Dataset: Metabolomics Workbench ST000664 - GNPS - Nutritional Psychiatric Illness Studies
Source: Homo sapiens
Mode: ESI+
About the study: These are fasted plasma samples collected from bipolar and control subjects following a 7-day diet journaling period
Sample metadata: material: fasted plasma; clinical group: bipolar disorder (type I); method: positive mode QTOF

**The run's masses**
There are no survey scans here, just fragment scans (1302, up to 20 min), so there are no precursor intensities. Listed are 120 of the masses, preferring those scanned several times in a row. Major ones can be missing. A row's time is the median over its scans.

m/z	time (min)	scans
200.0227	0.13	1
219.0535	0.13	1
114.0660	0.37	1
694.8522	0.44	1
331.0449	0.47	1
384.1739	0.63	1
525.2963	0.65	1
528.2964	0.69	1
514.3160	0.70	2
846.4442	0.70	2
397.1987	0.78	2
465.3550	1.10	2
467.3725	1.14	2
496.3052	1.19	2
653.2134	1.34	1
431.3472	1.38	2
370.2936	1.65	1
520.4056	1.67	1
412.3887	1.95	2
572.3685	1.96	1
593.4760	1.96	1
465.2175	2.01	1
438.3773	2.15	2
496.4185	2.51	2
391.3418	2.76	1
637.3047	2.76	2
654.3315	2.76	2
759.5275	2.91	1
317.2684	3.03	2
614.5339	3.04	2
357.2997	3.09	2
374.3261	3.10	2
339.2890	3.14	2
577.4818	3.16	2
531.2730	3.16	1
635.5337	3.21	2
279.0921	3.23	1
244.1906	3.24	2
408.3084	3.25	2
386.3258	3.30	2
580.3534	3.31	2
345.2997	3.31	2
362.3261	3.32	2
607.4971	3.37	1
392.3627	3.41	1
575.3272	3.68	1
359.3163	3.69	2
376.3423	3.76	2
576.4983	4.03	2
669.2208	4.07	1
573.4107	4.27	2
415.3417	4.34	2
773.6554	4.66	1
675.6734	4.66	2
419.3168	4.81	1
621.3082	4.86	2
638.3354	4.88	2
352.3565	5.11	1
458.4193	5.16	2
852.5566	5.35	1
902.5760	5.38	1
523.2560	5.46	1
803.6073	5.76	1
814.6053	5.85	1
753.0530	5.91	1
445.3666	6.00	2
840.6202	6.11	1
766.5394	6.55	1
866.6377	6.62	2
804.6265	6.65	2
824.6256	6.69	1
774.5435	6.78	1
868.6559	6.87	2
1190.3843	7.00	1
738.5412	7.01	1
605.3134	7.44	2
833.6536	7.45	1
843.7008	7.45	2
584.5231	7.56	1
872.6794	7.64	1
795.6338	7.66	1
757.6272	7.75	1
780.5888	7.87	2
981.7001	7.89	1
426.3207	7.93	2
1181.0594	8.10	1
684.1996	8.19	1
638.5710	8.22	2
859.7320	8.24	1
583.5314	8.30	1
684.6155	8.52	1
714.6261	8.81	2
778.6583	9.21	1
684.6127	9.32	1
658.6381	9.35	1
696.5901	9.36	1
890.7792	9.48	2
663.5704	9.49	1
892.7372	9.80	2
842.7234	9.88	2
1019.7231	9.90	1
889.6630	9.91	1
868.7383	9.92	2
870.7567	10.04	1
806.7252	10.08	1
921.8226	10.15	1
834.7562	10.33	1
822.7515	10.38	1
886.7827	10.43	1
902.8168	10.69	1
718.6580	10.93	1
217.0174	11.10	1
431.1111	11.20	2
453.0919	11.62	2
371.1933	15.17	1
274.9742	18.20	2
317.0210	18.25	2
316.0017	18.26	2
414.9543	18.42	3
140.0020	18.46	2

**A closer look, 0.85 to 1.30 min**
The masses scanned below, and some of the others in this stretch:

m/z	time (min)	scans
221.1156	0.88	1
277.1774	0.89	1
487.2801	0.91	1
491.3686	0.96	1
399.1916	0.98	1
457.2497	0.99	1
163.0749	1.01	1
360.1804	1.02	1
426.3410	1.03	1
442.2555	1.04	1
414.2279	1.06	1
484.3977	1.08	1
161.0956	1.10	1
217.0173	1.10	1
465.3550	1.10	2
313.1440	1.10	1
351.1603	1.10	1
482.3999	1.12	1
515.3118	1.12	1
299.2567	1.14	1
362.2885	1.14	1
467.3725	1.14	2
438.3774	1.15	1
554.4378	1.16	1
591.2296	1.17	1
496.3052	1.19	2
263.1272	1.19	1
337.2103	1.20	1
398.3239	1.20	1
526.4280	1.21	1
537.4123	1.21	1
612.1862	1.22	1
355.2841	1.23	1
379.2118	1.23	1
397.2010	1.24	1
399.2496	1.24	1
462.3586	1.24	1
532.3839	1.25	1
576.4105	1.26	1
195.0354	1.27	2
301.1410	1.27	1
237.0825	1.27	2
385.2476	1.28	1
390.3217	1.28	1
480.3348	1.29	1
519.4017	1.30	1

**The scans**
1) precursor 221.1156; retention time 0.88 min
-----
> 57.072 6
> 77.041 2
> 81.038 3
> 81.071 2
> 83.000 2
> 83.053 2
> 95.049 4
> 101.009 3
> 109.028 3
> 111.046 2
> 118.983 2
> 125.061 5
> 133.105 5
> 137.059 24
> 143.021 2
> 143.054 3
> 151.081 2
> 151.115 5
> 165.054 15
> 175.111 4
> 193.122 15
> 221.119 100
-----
Composition C13H17O3+; not identified further. (p = 1.00).
Peak assignments: m/z 81.071 C6H9+; m/z 95.049 C6H7O+; m/z 109.028 C6H5O2+; m/z 125.061 C7H9O2+ (C6H8O lost); m/z 137.059 C8H9O2+ (C5H8O lost); m/z 165.054 C9H9O3+ (C4H8 lost); m/z 175.111 C12H15O+ (CH2O2 lost); m/z 193.122 C12H17O2+ (CO lost); m/z 221.119 C13H17O3+ (precursor)

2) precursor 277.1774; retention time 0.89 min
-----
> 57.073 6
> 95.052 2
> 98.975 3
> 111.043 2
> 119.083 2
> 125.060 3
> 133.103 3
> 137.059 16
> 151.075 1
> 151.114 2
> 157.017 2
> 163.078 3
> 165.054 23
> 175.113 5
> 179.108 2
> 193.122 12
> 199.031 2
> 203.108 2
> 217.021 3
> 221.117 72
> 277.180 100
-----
Tentative composition C17H25O3+. (p = 0.80).
Peak assignments: m/z 125.060 C7H9O2+; m/z 137.059 C8H9O2+; m/z 165.054 C9H9O3+; m/z 175.113 C12H15O+; m/z 193.122 C12H17O2+ (C5H8O lost); m/z 221.117 C13H17O3+ (C4H8 lost); m/z 277.180 C17H25O3+ (precursor)

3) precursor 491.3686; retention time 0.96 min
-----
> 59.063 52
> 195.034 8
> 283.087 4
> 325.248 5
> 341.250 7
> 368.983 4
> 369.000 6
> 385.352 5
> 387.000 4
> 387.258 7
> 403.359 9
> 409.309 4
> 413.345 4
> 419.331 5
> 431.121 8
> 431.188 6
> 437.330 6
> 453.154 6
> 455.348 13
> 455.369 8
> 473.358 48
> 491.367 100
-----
Tentative composition C30H51O5+. A better scan would help confirm this.

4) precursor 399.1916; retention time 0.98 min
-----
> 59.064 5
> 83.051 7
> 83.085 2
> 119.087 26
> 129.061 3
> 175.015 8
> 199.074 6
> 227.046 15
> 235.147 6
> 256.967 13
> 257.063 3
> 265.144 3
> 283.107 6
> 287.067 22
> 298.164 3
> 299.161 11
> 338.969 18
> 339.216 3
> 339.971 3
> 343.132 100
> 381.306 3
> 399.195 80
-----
Losses from the precursor: C4H8 to 343.132. Fragments with one fitting formula: 119.087 C9H11+. Ranked ion formulas (unconfirmed): C22H27N2O5+ 0.33. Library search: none.

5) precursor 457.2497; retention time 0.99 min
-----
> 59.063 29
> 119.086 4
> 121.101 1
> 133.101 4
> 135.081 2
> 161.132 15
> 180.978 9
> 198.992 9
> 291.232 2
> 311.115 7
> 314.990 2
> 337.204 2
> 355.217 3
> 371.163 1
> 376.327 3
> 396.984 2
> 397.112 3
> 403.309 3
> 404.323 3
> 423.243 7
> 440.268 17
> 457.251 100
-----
Fragments with one fitting formula: 133.101 C10H13+, 119.086 C9H11+. Formula: undetermined. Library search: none.

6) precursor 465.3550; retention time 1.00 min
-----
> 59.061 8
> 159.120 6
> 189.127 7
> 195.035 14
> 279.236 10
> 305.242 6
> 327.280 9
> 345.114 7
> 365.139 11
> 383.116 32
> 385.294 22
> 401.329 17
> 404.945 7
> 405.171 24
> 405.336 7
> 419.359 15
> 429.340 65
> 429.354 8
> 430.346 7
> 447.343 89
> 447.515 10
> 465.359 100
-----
Tentative composition C28H49O5+.

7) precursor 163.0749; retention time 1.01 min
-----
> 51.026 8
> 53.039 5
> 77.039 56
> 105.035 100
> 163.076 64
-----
Composition C10H11O2+; not identified further. (p = 1.00).
Peak assignments: m/z 53.039 C4H5+; m/z 77.039 C6H5+ (C4H6O2 lost); m/z 105.035 C7H5O+ (C3H6O lost); m/z 163.076 C10H11O2+ (precursor)

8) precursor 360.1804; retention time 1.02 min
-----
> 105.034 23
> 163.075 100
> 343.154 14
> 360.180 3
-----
[M+NH4]+ of C20H22O5; a weak lead is Di(propylene glycol) dibenzoate, CC(COCC(C)OC(=O)c1ccccc1)OC(=O)c1ccccc1 or something close to it. (p = 0.58).
Peak assignments: m/z 105.034 C7H5O+; m/z 163.075 C10H11O2+; m/z 343.154 C20H23O5+ (NH3 lost); m/z 360.180 C20H26NO5+ (precursor)
Candidates for C20H22O5 [M+NH4]+, with the chance of each: Di(propylene glycol) dibenzoate, CC(COCC(C)OC(=O)c1ccccc1)OC(=O)c1ccccc1, p=0.40; 3-(3-benzoyloxypropoxy)propyl benzoate, O=C(OCCCOCCCOC(=O)c1ccccc1)c1ccccc1, p=0.08; 2-(2-benzoyloxypropoxy)propyl benzoate, CC(COC(=O)c1ccccc1)OCC(C)OC(=O)c1ccccc1, p=0.04; 2-(1-benzoyloxypropan-2-yloxy)propyl benzoate, CC(COC(=O)c1ccccc1)OC(C)COC(=O)c1ccccc1, p=0.03; none of these, p=0.45

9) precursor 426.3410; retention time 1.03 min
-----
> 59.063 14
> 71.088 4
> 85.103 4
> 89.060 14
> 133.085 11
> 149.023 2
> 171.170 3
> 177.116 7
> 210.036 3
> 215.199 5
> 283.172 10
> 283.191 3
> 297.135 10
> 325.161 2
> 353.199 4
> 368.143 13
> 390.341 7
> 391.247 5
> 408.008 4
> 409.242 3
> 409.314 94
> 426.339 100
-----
Ion C21H48NO7+, likely [M+NH4]+ of C21H44O7; structure open. (p = 0.79).
Peak assignments: m/z 89.060 C4H9O2+; m/z 133.085 C6H13O3+; m/z 409.314 C21H45O7+ (NH3 lost); m/z 426.339 C21H48NO7+ (precursor)
Candidates for C21H44O7 [M+NH4]+, with the chance of each: CCCCCCCCCOCCOCCOCCOCCOCCOCCO, p=0.52; none of these, p=0.48

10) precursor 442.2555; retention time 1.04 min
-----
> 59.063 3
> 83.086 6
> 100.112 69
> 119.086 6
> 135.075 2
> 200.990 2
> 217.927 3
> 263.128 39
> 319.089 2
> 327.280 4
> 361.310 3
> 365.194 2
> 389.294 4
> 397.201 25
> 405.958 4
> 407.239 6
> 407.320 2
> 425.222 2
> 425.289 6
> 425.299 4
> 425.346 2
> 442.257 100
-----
Fragments with one fitting formula: 119.086 C9H11+, 100.112 C6H14N+, 83.086 C6H11+. Formula: undetermined. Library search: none.

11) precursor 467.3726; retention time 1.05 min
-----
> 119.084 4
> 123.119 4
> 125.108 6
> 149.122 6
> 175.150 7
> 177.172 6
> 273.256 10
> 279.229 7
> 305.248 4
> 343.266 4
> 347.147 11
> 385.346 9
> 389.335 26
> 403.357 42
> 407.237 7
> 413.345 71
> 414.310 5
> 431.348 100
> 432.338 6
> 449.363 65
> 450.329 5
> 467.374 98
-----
Tentative composition C28H51O5+. A better scan would help confirm this. (p = 0.84).
Peak assignments: m/z 119.084 C9H11+; m/z 273.256 C20H33+; m/z 305.248 C20H33O2+; m/z 385.346 C27H45O+; m/z 403.357 C27H47O2+ (CH2O2 + H2O lost); m/z 413.345 C28H45O2+ (3 H2O lost); m/z 449.363 C28H49O4+ (H2O lost); m/z 467.374 C28H51O5+ (precursor)
Candidates for C28H50O5 [M+H]+, with the chance of each: CC(C)C(C)CCC(C)C1CC(O)C2C3C(O)C(O)C4(O)CC(O)CCC4(C)C3CCC12C, p=0.11; CC(CCC(C)C(C)(O)CO)C1CCC2C3CC(O)C4(O)CC(O)CCC4(C)C3CCC12C, p=0.04; none of these, p=0.85

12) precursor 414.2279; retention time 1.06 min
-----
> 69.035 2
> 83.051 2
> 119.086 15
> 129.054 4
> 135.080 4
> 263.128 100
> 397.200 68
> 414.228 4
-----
Ion C24H32NO5+, likely [M+NH4]+ of C24H28O5; structure open. (p = 0.84).
Peak assignments: m/z 119.086 C9H11+; m/z 135.080 C9H11O+; m/z 263.128 C15H19O4+; m/z 397.200 C24H29O5+ (NH3 lost); m/z 414.228 C24H32NO5+ (precursor)

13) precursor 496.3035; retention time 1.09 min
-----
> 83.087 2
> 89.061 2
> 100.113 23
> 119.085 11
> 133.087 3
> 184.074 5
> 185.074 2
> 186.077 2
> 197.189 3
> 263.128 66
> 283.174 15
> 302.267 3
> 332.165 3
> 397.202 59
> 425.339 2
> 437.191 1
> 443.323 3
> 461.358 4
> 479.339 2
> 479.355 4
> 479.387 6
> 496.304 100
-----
Fragments with one fitting formula: 100.113 C6H14N+. Ranked ion formulas (unconfirmed): C23H47NO8P+ 0.41. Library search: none.

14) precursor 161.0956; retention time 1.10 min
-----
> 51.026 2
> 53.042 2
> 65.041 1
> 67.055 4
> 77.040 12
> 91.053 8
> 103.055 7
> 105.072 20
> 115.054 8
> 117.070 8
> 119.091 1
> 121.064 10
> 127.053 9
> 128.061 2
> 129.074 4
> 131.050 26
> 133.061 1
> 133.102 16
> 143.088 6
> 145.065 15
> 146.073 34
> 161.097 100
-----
Composition C11H13O+; not identified further. (p = 1.00).
Peak assignments: m/z 67.055 C5H7+ (C6H6O lost); m/z 77.040 C6H5+ (C5H8O lost); m/z 103.055 C8H7+ (C3H6O lost); m/z 115.054 C9H7+ (C2H6O lost); m/z 117.070 C9H9+ (C2H4O lost); m/z 121.064 C8H9O+ (C3H4 lost); m/z 127.053 C10H7+; m/z 131.050 C9H7O+ (C2H6 lost); m/z 133.102 C10H13+ (CO lost); m/z 145.065 C10H9O+ (CH4 lost); m/z 161.097 C11H13O+ (precursor)

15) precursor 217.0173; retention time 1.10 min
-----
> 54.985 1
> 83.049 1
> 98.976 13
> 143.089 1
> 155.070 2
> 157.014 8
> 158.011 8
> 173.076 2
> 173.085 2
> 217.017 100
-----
Likely iron adduct ion: FeC10H11NO+. (p = 0.55)

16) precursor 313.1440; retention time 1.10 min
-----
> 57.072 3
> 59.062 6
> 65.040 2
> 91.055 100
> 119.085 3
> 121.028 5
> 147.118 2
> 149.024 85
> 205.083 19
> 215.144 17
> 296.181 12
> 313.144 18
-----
Likely Benzyl butyl phthalate, CCCCOC(=O)c1ccccc1C(=O)OCc1ccccc1 or a close isomer (C19H20O4, [M+H]+). (p = 0.80). Class: Benzene and substituted derivatives.
Peak assignments: m/z 91.055 C7H7+; m/z 121.028 C7H5O2+; m/z 149.024 C8H5O3+; m/z 215.144 C15H19O+ (C4H2O3 lost); m/z 313.144 C19H21O4+ (precursor)
Candidates for C19H20O4 [M+H]+, with the chance of each: Benzyl butyl phthalate, CCCCOC(=O)c1ccccc1C(=O)OCc1ccccc1, p=0.44; none of these, p=0.56

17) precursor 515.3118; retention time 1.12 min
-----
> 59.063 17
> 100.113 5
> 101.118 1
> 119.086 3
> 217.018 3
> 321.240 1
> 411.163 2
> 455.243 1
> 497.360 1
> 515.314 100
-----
Fragments with one fitting formula: 119.086 C9H11+, 100.113 C6H14N+. Formula: undetermined. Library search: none.

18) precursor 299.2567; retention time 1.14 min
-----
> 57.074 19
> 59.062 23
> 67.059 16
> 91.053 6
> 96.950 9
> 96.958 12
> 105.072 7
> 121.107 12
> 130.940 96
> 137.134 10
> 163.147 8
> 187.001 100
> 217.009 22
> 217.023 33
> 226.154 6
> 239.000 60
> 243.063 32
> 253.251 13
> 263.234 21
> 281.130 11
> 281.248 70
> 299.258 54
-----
Tentative composition C18H35O3+. Much of the strong signal is not assigned to this ion.

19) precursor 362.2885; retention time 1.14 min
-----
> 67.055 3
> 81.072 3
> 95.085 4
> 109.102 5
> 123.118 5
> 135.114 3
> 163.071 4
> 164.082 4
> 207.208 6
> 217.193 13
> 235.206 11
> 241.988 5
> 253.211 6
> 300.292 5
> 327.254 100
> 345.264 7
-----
A weak lead: MG 16:1;O, C19H36O5, [M+NH4]+. (p = 0.78).
Peak assignments: m/z 95.085 C7H11+; m/z 109.102 C8H13+; m/z 123.118 C9H15+; m/z 235.206 C16H27O+; m/z 300.292 C18H38NO2+ (CH2O3 lost); m/z 327.254 C19H35O4+ (H2O + NH3 lost); m/z 345.264 C19H37O5+ (NH3 lost)

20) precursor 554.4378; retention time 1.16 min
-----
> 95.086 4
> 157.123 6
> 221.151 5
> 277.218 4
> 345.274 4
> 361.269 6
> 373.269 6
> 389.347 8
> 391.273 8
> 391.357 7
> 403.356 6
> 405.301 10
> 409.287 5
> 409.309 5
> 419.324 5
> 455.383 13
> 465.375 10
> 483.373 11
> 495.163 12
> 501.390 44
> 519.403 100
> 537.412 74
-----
Tentative composition C32H60NO6+. (p = 0.59).
Peak assignments: m/z 95.086 C7H11+; m/z 157.123 C9H17O2+; m/z 277.218 C18H29O2+; m/z 391.357 C26H47O2+; m/z 403.356 C27H47O2+; m/z 465.375 C32H49O2+; m/z 519.403 C32H55O5+ (H2O + NH3 lost); m/z 537.412 C32H57O6+ (NH3 lost)
Candidates for C32H56O6 [M+NH4]+, with the chance of each: 2,3-bis(2-oxotetradecyl)but-2-enedioic acid, CCCCCCCCCCCCC(=O)CC(C(=O)O)=C(CC(=O)CCCCCCCCCCCC)C(=O)O, p=0.06; CCCCCCC1CC(C2CCC(C(=O)O)C(O)C2)C(CCCCCC)CC1C1CCC(C(=O)O)C(O)C1, p=0.04; none of these, p=0.90

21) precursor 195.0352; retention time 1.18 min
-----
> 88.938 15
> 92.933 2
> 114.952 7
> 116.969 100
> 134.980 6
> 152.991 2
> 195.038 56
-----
Reads as inorganic or metal-containing ion. (p = 0.80)

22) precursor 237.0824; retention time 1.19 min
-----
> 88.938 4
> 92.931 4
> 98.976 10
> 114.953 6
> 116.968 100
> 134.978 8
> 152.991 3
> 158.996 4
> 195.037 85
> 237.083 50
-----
Reads as inorganic or metal-containing ion. (p = 0.93)

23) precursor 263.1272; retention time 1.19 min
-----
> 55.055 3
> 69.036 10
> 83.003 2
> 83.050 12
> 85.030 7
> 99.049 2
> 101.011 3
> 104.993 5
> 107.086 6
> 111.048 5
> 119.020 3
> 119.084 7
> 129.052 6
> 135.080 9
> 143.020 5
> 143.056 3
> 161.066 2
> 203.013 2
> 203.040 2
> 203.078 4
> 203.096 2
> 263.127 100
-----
Tentative composition C15H19O4+. This spectrum alone may not be enough to confirm it.

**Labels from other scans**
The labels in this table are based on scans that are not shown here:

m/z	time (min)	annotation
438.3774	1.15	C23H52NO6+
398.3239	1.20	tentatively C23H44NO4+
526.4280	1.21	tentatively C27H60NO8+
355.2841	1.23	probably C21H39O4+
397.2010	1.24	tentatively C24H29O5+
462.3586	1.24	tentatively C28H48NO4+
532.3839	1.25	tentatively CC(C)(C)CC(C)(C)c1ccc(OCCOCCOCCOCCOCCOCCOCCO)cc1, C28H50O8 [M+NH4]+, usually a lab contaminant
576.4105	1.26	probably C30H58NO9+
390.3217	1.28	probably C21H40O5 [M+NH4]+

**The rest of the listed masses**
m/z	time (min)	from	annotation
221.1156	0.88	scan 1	C13H17O3+
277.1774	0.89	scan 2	tentatively C17H25O3+
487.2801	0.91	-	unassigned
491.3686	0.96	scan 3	tentatively C30H51O5+
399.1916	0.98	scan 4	unassigned
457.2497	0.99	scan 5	unassigned
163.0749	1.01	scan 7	C10H11O2+
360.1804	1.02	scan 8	tentatively Di(propylene glycol) dibenzoate or an isomer, C20H22O5 [M+NH4]+, usually a lab contaminant
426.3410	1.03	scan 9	probably C21H44O7 [M+NH4]+
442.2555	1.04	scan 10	unassigned
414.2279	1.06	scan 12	probably C24H28O5 [M+NH4]+
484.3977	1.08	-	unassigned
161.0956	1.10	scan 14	C11H13O+
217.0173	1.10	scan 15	probably an iron adduct ion
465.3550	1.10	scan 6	tentatively C28H49O5+
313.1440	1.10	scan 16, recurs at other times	likely Benzyl butyl phthalate or an isomer, C19H20O4 [M+H]+, usually a lab contaminant (perhaps background, or a peak's tail)
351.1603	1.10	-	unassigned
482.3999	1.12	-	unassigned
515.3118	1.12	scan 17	unassigned
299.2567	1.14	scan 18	tentatively C18H35O3+ (the spectrum may be mixed)
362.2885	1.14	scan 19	tentatively MG 16:1;O, C19H36O5 [M+NH4]+
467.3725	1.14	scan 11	tentatively C28H51O5+
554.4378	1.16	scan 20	tentatively C32H60NO6+
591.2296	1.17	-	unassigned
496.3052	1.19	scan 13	unassigned
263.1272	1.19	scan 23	tentatively C15H19O4+
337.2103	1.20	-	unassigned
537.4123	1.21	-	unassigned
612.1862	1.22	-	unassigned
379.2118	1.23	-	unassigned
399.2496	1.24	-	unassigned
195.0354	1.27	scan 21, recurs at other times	probably an inorganic or metal-containing ion (perhaps background, or a peak's tail)
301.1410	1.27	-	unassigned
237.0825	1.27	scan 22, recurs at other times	probably an inorganic or metal-containing ion (perhaps background, or a peak's tail)
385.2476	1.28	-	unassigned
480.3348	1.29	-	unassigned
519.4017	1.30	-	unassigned